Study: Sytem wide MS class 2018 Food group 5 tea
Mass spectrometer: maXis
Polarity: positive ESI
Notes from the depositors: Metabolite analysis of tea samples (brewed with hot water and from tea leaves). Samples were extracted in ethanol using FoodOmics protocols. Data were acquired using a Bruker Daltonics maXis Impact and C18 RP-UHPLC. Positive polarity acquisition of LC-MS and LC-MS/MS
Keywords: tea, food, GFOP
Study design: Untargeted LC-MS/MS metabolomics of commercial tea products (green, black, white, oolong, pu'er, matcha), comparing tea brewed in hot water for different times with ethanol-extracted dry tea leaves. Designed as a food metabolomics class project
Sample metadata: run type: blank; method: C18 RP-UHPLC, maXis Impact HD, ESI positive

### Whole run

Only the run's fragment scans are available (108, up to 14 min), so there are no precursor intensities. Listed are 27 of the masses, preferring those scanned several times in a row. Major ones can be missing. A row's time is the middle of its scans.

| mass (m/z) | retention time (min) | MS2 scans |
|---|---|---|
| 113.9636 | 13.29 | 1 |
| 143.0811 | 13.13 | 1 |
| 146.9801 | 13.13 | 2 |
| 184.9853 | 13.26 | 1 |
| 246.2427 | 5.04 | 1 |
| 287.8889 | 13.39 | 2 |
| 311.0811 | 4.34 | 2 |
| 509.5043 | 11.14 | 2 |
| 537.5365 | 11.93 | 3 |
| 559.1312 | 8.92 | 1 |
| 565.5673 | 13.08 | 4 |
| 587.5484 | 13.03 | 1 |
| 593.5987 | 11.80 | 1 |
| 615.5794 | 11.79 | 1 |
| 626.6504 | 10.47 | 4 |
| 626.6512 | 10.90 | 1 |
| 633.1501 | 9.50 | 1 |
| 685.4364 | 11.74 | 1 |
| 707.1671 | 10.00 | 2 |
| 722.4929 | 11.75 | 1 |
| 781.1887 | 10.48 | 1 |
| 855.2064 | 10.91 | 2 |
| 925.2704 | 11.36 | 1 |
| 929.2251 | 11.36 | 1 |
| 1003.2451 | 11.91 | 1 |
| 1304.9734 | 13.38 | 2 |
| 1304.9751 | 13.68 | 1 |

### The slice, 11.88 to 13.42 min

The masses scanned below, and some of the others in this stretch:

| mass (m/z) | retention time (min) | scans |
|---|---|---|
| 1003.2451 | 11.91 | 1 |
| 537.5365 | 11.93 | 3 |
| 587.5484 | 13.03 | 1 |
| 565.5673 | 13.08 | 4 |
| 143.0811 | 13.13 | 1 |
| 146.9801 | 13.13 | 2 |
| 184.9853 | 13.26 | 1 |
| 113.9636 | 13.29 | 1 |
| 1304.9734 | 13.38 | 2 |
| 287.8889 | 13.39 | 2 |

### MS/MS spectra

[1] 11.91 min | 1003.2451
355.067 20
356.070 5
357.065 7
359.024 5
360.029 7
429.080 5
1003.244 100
Likely siloxane background ion. Estimated probability 0.95.

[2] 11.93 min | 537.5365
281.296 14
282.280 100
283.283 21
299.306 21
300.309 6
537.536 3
[M+H]+ of C34H68N2O2; a weak lead is N-[2-(hexadecanoylamino)ethyl]hexadecanamide, CCCCCCCCCCCCCCCC(=O)NCCNC(=O)CCCCCCCCCCCCCCC or something close to it. Estimated probability 0.68. Likely class: Fatty Acyls.
Peak formulas, by exact mass: m/z 281.296 C18H37N2+; m/z 282.280 C18H36NO+; m/z 299.306 C18H39N2O+; m/z 537.536 precursor

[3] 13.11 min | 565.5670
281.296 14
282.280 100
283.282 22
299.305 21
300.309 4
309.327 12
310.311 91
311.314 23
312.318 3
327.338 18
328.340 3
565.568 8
[M+H]+ of C36H72N2O2; a weak lead is N-[2-(hexadecanoylamino)ethyl]octadecanamide, CCCCCCCCCCCCCCCCCC(=O)NCCNC(=O)CCCCCCCCCCCCCCC or something close to it. Estimated probability 0.63. Likely class: Fatty Acyls.
Peak formulas, by exact mass: m/z 281.296 C18H37N2+; m/z 282.280 C18H36NO+; m/z 299.305 C18H39N2O+; m/z 309.327 C20H41N2+; m/z 310.311 C20H40NO+; m/z 327.338 C20H43N2O+; m/z 565.568 precursor

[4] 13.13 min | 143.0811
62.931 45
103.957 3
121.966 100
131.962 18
Ion formula probably C6H11N2O2+. Some main peaks are unassigned, so the spectrum may be mixed.

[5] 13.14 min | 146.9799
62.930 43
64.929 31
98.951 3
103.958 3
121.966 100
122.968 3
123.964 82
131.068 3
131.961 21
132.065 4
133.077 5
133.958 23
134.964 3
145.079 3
Likely inorganic or metal-containing ion. Estimated probability 0.80.

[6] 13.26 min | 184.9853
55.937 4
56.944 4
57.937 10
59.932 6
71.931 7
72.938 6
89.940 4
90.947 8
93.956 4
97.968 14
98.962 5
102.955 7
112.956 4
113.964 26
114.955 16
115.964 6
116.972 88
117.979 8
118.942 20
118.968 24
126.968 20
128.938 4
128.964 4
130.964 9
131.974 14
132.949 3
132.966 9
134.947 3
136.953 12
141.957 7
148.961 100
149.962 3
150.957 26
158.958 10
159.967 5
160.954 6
Likely inorganic or metal-containing ion. Estimated probability 0.80.

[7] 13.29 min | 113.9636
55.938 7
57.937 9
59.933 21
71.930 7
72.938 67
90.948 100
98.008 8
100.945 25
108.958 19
Likely inorganic or metal-containing ion. Estimated probability 0.80.

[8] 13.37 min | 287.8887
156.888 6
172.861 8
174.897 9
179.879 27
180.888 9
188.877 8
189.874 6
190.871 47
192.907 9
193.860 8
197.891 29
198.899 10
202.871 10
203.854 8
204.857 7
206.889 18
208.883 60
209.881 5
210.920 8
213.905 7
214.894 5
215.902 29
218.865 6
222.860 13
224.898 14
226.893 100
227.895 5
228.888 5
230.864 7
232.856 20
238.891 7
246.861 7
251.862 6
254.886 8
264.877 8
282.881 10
Likely inorganic or metal-containing ion. Estimated probability 0.80.

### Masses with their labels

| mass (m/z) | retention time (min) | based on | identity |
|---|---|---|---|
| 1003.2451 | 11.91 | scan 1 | probably a siloxane background ion |
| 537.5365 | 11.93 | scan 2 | tentatively N-[2-(hexadecanoylamino)ethyl]hexadecanamide or an isomer, C34H68N2O2 [M+H]+, usually a lab contaminant |
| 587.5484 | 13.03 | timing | probably [M+Na]+ of the molecule that gives 565.5673 (tentatively N-[2-(hexadecanoylamino)ethyl]octadecanamide or an isomer), usually a lab contaminant |
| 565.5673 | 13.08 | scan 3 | tentatively N-[2-(hexadecanoylamino)ethyl]octadecanamide or an isomer, C36H72N2O2 [M+H]+, usually a lab contaminant |
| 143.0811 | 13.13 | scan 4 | tentatively C6H11N2O2+ (the spectrum may be mixed) |
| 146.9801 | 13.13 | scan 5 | probably an inorganic or metal-containing ion |
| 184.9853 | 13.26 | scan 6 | probably an inorganic or metal-containing ion |
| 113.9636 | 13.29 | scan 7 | probably an inorganic or metal-containing ion |
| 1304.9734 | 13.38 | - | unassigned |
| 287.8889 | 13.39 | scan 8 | probably an inorganic or metal-containing ion |

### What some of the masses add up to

- At 13.08 min, 2 masses probably come from one molecule, tentatively N-[2-(hexadecanoylamino)ethyl]octadecanamide or an isomer (C36H72N2O2), usually a lab contaminant: 565.5673 [M+H]+ and 587.5484 [M+Na]+.